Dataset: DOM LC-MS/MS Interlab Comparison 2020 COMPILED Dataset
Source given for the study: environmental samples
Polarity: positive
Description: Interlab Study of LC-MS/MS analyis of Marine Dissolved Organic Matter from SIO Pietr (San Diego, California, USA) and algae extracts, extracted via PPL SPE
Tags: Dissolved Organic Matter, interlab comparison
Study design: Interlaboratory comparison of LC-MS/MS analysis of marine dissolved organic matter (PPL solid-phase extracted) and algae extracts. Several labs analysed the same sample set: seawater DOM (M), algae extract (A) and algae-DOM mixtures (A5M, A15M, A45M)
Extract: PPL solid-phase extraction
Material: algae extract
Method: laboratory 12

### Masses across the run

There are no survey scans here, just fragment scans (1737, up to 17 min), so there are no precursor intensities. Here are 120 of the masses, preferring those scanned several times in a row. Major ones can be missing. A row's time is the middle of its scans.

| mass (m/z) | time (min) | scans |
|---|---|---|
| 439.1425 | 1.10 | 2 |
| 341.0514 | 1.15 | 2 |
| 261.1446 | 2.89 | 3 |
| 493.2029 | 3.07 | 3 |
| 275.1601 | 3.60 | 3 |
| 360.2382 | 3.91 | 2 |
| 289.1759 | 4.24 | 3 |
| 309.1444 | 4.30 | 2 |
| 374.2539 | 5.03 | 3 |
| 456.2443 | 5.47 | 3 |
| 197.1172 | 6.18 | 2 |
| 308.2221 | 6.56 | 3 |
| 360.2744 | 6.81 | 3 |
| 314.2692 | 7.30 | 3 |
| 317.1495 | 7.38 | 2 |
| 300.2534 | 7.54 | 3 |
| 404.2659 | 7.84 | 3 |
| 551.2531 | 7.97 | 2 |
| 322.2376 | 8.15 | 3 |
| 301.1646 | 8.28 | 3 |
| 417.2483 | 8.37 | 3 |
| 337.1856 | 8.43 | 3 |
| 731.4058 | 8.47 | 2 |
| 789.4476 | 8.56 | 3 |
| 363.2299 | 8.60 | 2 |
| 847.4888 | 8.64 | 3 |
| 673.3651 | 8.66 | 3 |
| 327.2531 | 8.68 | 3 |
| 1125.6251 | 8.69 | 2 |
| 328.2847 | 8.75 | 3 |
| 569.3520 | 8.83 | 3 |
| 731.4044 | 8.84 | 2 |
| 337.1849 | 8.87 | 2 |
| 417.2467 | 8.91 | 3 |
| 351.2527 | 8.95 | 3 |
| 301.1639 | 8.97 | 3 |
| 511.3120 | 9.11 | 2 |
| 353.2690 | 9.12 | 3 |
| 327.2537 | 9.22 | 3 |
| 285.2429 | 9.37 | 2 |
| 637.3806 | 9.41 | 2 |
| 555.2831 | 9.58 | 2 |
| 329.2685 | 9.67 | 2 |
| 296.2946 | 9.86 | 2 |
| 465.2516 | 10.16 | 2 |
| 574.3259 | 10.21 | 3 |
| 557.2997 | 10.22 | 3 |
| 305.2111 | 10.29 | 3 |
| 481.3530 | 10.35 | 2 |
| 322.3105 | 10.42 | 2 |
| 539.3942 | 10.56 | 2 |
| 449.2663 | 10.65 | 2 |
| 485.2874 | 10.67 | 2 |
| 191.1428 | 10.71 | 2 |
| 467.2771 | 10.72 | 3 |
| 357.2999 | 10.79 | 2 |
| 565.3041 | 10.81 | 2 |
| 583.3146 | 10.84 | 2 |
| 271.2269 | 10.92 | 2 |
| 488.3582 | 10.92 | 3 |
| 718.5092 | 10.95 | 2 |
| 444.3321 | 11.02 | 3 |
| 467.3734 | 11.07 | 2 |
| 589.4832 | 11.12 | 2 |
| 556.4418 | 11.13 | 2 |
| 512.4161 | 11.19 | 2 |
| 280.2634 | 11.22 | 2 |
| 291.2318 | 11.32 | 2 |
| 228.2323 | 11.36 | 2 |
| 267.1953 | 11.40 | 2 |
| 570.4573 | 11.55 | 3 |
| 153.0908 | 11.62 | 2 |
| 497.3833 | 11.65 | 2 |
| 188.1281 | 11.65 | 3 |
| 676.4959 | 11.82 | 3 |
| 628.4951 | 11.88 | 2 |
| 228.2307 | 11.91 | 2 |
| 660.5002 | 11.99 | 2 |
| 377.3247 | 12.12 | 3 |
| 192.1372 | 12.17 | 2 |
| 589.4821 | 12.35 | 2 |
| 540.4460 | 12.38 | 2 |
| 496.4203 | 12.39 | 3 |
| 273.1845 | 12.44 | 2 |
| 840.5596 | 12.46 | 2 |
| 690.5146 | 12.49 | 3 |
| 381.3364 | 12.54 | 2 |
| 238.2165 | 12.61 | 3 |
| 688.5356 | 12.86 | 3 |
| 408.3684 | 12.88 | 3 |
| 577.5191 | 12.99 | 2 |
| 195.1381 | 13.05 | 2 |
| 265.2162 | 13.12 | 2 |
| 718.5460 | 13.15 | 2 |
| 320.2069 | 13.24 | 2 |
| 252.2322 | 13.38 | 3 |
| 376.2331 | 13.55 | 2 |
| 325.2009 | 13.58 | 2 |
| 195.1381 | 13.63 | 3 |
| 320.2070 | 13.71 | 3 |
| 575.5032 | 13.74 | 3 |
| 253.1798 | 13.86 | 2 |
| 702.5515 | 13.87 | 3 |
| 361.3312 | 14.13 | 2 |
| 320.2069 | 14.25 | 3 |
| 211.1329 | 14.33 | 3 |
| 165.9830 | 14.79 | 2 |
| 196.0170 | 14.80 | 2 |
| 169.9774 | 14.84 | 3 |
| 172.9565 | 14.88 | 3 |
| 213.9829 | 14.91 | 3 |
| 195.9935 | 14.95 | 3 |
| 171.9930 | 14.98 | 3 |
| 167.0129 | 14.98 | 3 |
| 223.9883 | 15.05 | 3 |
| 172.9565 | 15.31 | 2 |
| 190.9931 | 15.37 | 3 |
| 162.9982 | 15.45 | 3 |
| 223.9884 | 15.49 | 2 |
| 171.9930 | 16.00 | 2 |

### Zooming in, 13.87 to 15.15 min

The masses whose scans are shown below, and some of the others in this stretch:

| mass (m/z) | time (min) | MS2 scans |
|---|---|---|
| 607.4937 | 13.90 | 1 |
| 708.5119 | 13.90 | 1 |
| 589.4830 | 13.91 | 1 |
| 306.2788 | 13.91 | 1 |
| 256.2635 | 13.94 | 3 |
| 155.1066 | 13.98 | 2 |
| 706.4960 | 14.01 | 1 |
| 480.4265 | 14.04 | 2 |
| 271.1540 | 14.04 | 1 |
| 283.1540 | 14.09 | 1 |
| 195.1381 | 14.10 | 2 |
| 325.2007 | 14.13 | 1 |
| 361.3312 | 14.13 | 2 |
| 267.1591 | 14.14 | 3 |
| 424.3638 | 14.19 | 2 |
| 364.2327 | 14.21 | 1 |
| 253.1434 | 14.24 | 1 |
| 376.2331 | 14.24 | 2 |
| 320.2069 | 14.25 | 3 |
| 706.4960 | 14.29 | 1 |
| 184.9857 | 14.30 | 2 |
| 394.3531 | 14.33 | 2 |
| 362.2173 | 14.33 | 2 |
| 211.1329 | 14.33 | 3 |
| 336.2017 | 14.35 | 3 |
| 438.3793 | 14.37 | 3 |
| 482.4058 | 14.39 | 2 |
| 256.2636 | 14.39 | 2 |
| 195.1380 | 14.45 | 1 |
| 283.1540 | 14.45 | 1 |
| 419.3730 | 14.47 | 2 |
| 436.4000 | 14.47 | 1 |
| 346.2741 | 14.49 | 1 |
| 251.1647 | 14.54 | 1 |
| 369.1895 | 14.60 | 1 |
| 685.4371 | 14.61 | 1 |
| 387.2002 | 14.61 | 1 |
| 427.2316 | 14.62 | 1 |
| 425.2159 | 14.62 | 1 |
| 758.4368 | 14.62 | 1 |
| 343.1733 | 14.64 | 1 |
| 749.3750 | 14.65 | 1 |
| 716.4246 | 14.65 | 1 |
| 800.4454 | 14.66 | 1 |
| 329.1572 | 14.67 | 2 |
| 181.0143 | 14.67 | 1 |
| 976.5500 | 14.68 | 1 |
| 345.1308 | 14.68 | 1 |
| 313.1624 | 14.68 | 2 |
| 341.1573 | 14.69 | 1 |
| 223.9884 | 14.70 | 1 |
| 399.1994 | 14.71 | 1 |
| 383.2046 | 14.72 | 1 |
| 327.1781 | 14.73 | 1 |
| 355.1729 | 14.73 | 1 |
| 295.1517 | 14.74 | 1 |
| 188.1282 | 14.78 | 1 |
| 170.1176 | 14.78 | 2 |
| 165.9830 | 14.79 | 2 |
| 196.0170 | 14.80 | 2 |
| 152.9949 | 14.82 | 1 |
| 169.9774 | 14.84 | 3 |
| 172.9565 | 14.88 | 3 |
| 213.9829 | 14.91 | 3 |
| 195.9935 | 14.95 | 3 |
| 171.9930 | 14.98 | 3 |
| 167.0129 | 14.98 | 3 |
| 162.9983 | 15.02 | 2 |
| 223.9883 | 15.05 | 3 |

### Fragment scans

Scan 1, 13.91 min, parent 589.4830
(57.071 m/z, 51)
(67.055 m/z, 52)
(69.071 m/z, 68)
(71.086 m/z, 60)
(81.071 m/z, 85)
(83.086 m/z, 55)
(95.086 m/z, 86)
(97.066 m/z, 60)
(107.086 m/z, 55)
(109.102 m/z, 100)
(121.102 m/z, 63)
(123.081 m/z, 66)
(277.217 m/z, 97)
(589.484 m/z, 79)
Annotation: Ion formula probably C37H65O5+.

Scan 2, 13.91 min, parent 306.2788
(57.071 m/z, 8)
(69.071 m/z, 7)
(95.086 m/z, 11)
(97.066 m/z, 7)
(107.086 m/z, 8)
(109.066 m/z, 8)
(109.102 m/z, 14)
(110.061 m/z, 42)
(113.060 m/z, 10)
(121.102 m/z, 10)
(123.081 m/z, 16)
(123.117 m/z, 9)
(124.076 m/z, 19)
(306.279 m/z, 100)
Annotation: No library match. Ranked ion formulas (unconfirmed): C20H36NO+ 0.80. The first would be C20H35NO as [M+H]+. Fragments with one fitting formula: 124.076 C7H10NO+, 110.061 C6H8NO+, 109.102 C8H13+, 107.086 C8H11+, 95.086 C7H11+.

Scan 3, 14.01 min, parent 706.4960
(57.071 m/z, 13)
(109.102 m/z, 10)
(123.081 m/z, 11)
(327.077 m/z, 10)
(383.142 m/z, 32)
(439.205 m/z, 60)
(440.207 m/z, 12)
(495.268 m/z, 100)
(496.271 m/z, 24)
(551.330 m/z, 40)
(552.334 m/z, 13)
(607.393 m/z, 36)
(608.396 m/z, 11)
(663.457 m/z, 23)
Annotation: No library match. Formula: undetermined. Fragments with one fitting formula: 109.102 C8H13+.

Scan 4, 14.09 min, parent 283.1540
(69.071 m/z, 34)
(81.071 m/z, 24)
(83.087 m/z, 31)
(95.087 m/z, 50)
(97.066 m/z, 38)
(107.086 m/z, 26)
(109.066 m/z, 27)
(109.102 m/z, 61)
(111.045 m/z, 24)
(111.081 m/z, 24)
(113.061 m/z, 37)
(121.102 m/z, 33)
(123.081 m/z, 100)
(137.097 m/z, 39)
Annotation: Likely formula C15H22O5 ([M+H]+, ion C15H23O5+).
Possible structures for C15H22O5 [M+H]+ (probability): 17% artemisinin, CC1CCC2C(C)C(=O)OC3OC4(C)CCC1C32OO4; 9% CC(C=CC1(O)C2(C)COC1(C)CC(O)C2)=CC(=O)O; 5% CC1CCC23OOC(C)(O2)C2OC3(C1)C(C)C(=O)C2C; 69% something else

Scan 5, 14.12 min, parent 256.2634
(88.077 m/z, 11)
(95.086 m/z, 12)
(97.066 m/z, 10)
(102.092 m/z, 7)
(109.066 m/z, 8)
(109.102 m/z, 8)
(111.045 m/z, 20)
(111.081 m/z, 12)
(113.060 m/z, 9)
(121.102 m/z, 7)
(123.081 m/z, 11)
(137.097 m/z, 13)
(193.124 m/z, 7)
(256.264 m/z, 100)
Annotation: Fragments: 111.081 C7H11O+, 109.102 C8H13+, 102.092 C5H12NO+, 97.066 C6H9O+, 95.086 C7H11+, 88.077 C4H10NO+. Likely formula C16H33NO ([M+H]+, ion C16H34NO+).
Possible structures for C16H33NO [M+H]+ (probability): 16% Palmitamide, CCCCCCCCCCCCCCCC(N)=O; 84% something else

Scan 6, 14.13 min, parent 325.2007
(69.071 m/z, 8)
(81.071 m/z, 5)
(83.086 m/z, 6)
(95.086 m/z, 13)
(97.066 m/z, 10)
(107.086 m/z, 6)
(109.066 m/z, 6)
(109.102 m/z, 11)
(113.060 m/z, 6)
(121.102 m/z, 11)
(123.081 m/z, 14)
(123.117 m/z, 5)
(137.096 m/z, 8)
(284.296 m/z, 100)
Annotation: Ion formula probably C18H29O5+. The call may need more than this one scan. Much of the strong signal is not assigned to this ion.

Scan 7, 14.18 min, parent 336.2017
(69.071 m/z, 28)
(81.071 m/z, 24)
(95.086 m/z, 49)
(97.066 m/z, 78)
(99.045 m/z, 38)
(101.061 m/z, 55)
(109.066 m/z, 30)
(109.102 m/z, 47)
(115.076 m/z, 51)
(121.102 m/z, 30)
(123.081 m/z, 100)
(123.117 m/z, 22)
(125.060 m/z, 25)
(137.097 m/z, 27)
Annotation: Assigned ions: 115.076 C6H11O2+, 109.102 C8H13+, 101.061 C5H9O2+, 99.045 C5H7O2+, 97.066 C6H9O+, 95.086 C7H11+. Likely formula C15H26O7 ([M+NH4]+, ion C15H30NO7+).

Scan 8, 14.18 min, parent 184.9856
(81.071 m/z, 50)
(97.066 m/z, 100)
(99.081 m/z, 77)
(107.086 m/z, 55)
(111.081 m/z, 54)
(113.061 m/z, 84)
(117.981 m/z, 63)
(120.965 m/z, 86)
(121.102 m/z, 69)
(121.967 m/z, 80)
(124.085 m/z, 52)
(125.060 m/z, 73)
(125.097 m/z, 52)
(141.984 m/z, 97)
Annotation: Likely inorganic or metal-containing ion. A better scan would help confirm this.

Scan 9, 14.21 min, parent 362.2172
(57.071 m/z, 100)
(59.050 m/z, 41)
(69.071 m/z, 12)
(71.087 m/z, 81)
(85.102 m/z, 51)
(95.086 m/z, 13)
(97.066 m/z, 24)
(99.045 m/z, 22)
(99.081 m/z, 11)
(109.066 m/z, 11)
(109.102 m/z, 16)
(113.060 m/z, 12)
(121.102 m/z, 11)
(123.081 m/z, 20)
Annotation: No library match. Formula: undetermined. Fragments with one fitting formula: 109.102 C8H13+, 99.045 C5H7O2+, 97.066 C6H9O+, 85.102 C6H13+, 71.087 C5H11+.

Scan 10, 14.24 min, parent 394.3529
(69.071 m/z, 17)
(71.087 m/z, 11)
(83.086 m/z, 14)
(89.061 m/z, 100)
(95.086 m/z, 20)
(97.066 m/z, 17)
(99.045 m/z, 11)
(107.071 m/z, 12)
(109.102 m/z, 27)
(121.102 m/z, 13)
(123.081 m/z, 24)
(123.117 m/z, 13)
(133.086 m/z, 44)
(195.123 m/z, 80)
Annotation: Likely formula C21H44O5 ([M+NH4]+, ion C21H48NO5+). A better scan would help confirm this.
Possible structures for C21H44O5 [M+NH4]+ (probability): 12% 2-[2-[2-(2-tridecoxyethoxy)ethoxy]ethoxy]ethanol, CCCCCCCCCCCCCOCCOCCOCCOCCO; 6% 2-[2-[2-(2-tridecan-7-yloxyethoxy)ethoxy]ethoxy]ethanol, CCCCCCC(CCCCCC)OCCOCCOCCOCCO; 4% CCCCCCCCCCCC(C)OCCOCCOCCOCCO (in silico); 78% something else

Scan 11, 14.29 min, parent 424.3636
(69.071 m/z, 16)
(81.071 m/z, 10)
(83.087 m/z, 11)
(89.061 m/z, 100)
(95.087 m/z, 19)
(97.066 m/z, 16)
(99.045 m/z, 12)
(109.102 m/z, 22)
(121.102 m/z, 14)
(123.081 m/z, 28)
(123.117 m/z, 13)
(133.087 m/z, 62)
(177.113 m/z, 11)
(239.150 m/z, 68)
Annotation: Likely formula C22H46O6 ([M+NH4]+, ion C22H50NO6+).

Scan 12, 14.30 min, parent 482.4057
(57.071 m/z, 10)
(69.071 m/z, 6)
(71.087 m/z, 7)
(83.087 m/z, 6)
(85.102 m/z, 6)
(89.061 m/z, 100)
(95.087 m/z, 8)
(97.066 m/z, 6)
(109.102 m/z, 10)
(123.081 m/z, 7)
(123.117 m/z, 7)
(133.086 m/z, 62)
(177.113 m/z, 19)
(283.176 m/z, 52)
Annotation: Peaks explained: 283.176 C12H27O7+, 109.102 C8H13+, 95.087 C7H11+, 57.071 C4H9+. Likely formula C25H52O7 ([M+NH4]+, ion C25H56NO7+).
Possible structures for C25H52O7 [M+NH4]+ (probability): 13% CCCCCCCCCCCCCOCCOCCOCCOCCOCCOCCO; 7% CCCCCCCCCCCC(C)OCCOCCOCCOCCOCCOCCO (in silico); 80% something else

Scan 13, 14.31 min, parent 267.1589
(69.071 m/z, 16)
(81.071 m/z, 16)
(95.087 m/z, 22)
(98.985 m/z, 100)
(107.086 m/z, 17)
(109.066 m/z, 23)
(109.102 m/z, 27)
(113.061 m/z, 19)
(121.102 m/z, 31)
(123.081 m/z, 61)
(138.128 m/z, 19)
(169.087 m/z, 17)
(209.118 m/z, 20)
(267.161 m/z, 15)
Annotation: Composition C15H23O4+; not identified further.

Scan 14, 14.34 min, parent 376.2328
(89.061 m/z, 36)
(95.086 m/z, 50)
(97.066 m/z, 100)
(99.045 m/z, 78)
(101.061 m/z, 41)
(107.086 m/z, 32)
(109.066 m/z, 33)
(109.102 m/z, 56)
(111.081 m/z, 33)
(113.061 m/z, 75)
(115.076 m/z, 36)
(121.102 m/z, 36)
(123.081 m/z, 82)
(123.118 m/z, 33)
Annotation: Peaks explained: 99.045 C5H7O2+, 97.066 C6H9O+. Ion formula probably C18H34NO7+.

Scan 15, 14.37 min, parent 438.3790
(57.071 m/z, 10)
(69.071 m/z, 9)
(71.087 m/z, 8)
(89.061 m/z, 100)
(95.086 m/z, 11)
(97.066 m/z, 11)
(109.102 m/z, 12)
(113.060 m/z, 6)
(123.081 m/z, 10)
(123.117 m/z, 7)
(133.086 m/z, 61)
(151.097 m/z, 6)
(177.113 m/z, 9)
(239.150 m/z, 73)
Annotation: Likely formula C23H48O6 ([M+NH4]+, ion C23H52NO6+).

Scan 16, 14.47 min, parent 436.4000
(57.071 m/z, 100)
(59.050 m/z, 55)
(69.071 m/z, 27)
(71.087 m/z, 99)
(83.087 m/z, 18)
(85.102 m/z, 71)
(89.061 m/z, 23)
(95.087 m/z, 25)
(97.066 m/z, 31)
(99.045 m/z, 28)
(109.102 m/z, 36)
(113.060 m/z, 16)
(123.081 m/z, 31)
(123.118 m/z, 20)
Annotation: Tentatively 1-[2-[2-[2-(2-butoxyethoxy)ethoxy]ethoxy]ethoxy]dodecane, CCCCCCCCCCCCOCCOCCOCCOCCOCCCC or a related isomer (C24H50O5, [M+NH4]+). Likely class: Organooxygen compounds. A better scan would help confirm this.

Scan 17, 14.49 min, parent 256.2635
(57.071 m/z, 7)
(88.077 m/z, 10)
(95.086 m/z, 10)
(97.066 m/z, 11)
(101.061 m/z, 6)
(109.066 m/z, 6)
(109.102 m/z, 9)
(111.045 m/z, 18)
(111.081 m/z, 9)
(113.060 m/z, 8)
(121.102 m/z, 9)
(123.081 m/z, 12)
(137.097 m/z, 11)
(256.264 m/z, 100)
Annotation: Likely formula C16H33NO ([M+H]+, ion C16H34NO+). A better scan would help confirm this.
Possible structures for C16H33NO [M+H]+ (probability): 18% Palmitamide, CCCCCCCCCCCCCCCC(N)=O; 82% something else

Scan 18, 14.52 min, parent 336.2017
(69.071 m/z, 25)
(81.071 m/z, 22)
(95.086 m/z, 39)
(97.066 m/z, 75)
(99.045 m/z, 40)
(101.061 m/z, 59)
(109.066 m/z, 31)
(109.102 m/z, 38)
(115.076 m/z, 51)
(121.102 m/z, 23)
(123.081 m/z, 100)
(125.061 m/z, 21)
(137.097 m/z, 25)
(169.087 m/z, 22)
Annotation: Likely formula C15H26O7 ([M+NH4]+, ion C15H30NO7+).

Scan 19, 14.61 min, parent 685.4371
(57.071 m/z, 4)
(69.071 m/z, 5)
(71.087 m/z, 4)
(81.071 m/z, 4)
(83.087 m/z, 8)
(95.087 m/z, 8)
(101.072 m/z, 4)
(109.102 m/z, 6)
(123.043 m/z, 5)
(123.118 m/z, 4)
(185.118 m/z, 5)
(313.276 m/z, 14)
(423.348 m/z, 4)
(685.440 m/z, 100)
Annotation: Ion formula probably C42H63NaO4P+. This ion alone may not settle the call.

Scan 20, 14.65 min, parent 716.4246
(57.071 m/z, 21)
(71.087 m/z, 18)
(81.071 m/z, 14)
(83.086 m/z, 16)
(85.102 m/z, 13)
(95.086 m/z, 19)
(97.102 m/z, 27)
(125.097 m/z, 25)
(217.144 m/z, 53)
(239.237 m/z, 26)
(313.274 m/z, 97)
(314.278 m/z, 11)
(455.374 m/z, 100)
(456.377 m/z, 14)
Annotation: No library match. Formula: undetermined. Fragments with one fitting formula: 97.102 C7H13+, 95.086 C7H11+, 83.086 C6H11+, 81.071 C6H9+, 71.087 C5H11+.

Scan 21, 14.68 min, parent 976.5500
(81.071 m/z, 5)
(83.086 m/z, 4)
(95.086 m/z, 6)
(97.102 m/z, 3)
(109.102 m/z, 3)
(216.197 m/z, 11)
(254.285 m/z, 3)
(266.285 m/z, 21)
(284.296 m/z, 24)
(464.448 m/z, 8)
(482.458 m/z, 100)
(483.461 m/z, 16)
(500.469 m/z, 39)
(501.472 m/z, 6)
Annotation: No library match. Formula: undetermined. Fragments with one fitting formula: 95.086 C7H11+, 81.071 C6H9+.

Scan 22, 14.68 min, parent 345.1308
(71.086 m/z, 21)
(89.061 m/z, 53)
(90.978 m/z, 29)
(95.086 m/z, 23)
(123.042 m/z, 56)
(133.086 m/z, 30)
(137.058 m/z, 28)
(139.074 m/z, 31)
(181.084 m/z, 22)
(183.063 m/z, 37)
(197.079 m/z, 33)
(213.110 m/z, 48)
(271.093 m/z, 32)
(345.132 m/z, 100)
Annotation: Fragment formulas: 197.079 C8H14NaO4+, 183.063 C7H12NaO4+, 139.074 C6H12NaO2+, 137.058 C6H10NaO2+, 123.042 C5H8NaO2+, 89.061 C4H9O2+. Likely formula C17H22O6 ([M+Na]+, ion C17H22NaO6+).

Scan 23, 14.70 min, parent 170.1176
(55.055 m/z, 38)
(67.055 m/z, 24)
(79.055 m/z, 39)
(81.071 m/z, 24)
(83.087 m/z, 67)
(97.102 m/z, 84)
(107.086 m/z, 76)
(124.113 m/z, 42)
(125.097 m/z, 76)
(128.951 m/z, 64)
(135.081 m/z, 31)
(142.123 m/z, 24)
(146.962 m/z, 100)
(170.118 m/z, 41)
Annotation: Assigned ions: 107.086 C8H11+, 97.102 C7H13+, 83.087 C6H11+. Composition C9H16NO2+; not identified further.

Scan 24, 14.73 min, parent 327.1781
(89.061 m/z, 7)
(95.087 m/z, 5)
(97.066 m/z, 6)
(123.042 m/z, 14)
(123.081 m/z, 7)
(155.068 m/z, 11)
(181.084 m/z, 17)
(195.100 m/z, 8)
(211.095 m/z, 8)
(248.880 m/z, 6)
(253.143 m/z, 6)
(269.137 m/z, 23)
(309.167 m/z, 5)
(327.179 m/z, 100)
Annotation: Likely formula C15H28O6 ([M+Na]+, ion C15H28NaO6+).

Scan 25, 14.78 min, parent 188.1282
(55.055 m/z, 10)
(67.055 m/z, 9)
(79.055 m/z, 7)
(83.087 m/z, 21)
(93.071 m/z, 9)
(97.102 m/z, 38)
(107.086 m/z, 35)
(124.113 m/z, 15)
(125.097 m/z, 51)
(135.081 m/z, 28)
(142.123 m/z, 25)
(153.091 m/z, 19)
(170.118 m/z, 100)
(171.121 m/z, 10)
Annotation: [M+H]+ of C9H17NO3; best candidate, uncertain: 9-amino-9-oxononanoic acid, NC(=O)CCCCCCCC(=O)O.
Possible structures for C9H17NO3 [M+H]+ (probability): 52% 9-amino-9-oxononanoic acid, NC(=O)CCCCCCCC(=O)O; 7% 8-amino-7-oxononanoic acid, CC(N)C(=O)CCCCCC(=O)O; 5% 8-amino-2-methyl-8-oxooctanoic acid, CC(CCCCCC(N)=O)C(=O)O; 36% something else

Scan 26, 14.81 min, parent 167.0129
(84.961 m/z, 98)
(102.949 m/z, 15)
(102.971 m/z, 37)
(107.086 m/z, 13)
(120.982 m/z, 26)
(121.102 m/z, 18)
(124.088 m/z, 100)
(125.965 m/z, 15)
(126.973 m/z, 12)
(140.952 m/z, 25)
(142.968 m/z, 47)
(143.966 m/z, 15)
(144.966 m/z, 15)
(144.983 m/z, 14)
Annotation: Likely inorganic or metal-containing ion.

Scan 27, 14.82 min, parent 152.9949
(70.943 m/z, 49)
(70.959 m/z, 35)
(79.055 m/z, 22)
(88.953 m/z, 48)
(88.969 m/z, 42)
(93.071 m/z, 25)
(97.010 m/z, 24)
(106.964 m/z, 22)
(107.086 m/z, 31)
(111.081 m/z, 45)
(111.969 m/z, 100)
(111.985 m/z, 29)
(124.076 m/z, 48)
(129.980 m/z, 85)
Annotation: Likely inorganic or metal-containing ion. A better scan would help confirm this.

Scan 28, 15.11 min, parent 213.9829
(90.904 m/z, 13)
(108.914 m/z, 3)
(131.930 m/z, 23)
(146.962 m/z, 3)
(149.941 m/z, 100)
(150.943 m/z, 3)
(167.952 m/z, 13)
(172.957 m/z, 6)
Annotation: Likely inorganic or metal-containing ion.

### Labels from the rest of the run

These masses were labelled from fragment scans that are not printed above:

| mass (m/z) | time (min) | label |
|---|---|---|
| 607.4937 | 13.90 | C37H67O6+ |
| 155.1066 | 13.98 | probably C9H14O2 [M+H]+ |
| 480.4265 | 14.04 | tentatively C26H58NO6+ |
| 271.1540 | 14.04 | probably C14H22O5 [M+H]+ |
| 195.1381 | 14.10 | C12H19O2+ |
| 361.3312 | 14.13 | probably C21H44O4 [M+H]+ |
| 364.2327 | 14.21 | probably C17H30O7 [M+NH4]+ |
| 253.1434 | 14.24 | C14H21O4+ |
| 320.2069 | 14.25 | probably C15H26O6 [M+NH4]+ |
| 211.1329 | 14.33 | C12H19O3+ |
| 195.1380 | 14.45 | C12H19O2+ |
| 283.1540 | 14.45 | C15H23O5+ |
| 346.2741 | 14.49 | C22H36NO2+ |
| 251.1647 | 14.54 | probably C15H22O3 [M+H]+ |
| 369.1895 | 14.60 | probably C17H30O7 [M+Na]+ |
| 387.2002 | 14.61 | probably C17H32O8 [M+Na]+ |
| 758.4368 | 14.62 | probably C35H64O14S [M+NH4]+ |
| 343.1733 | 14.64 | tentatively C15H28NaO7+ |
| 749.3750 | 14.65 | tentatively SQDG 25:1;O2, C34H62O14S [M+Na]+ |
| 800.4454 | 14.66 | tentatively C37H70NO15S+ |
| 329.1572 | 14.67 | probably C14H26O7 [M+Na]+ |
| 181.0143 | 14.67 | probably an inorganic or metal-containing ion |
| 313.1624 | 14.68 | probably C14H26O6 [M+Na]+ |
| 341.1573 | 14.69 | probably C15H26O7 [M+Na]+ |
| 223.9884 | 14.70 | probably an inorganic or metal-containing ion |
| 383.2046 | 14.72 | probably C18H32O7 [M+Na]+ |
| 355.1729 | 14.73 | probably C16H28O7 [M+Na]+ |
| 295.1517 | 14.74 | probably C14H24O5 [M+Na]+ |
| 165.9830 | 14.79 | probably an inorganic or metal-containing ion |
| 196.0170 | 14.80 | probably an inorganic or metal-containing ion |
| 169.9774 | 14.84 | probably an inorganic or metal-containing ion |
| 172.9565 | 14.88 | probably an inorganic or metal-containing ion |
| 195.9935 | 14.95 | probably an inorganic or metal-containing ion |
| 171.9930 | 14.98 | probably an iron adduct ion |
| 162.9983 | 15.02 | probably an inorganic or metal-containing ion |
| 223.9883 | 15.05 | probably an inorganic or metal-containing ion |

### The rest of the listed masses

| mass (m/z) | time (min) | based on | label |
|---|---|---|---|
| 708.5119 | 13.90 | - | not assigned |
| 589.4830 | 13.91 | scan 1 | tentatively C37H65O5+ |
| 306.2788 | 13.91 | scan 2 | not assigned |
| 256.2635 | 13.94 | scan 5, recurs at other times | probably C16H33NO [M+H]+ (perhaps background, or a peak's tail) |
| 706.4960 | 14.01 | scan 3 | not assigned |
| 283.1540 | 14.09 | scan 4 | probably C15H22O5 [M+H]+ |
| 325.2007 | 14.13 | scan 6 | tentatively C18H29O5+ (the spectrum may be mixed) |
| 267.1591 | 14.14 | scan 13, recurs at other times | C15H23O4+ (perhaps background, or a peak's tail) |
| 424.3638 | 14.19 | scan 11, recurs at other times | probably C22H46O6 [M+NH4]+ (perhaps background, or a peak's tail) |
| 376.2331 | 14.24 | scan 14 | tentatively C18H34NO7+ |
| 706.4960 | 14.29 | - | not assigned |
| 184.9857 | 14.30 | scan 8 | probably an inorganic or metal-containing ion |
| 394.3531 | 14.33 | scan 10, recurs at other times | probably C21H44O5 [M+NH4]+ (perhaps background, or a peak's tail) |
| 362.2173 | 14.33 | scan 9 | not assigned |
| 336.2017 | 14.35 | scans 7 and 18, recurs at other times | probably C15H26O7 [M+NH4]+ (perhaps background, or a peak's tail) |
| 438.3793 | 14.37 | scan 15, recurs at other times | probably C23H48O6 [M+NH4]+ (perhaps background, or a peak's tail) |
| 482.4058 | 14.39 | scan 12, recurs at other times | probably C25H52O7 [M+NH4]+ (perhaps background, or a peak's tail) |
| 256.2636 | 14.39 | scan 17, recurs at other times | probably C16H33NO [M+H]+ (perhaps background, or a peak's tail) |
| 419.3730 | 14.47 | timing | probably [M+H]+ of the molecule that gives 436.4000 (C24H50O5), usually a lab contaminant |
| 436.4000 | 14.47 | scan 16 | tentatively 1-[2-[2-[2-(2-butoxyethoxy)ethoxy]ethoxy]ethoxy]dodecane or an isomer, C24H50O5 [M+NH4]+, usually a lab contaminant |
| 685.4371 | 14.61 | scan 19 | tentatively C42H63NaO4P+ |
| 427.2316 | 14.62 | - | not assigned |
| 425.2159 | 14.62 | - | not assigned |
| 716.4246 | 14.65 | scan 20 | not assigned |
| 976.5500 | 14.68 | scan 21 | not assigned |
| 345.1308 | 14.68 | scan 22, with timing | probably C17H22O6 [M+Na]+, though it may just be [M+K]+ of the molecule that gives 329.1572 (C14H26O7) |
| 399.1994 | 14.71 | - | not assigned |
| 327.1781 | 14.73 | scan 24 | probably C15H28O6 [M+Na]+ |
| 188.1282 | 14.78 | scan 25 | tentatively 9-amino-9-oxononanoic acid, C9H17NO3 [M+H]+ |
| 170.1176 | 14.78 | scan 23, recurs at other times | C9H16NO2+ (perhaps background, or a peak's tail) |
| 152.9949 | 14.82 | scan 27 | probably an inorganic or metal-containing ion |
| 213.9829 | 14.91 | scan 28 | probably an inorganic or metal-containing ion |
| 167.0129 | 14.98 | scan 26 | probably an inorganic or metal-containing ion |

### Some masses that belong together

- At 14.47 min, 2 masses probably come from one molecule, tentatively 1-[2-[2-[2-(2-butoxyethoxy)ethoxy]ethoxy]ethoxy]dodecane or an isomer (C24H50O5), usually a lab contaminant: 436.4000 [M+NH4]+ and 419.3730 [M+H]+.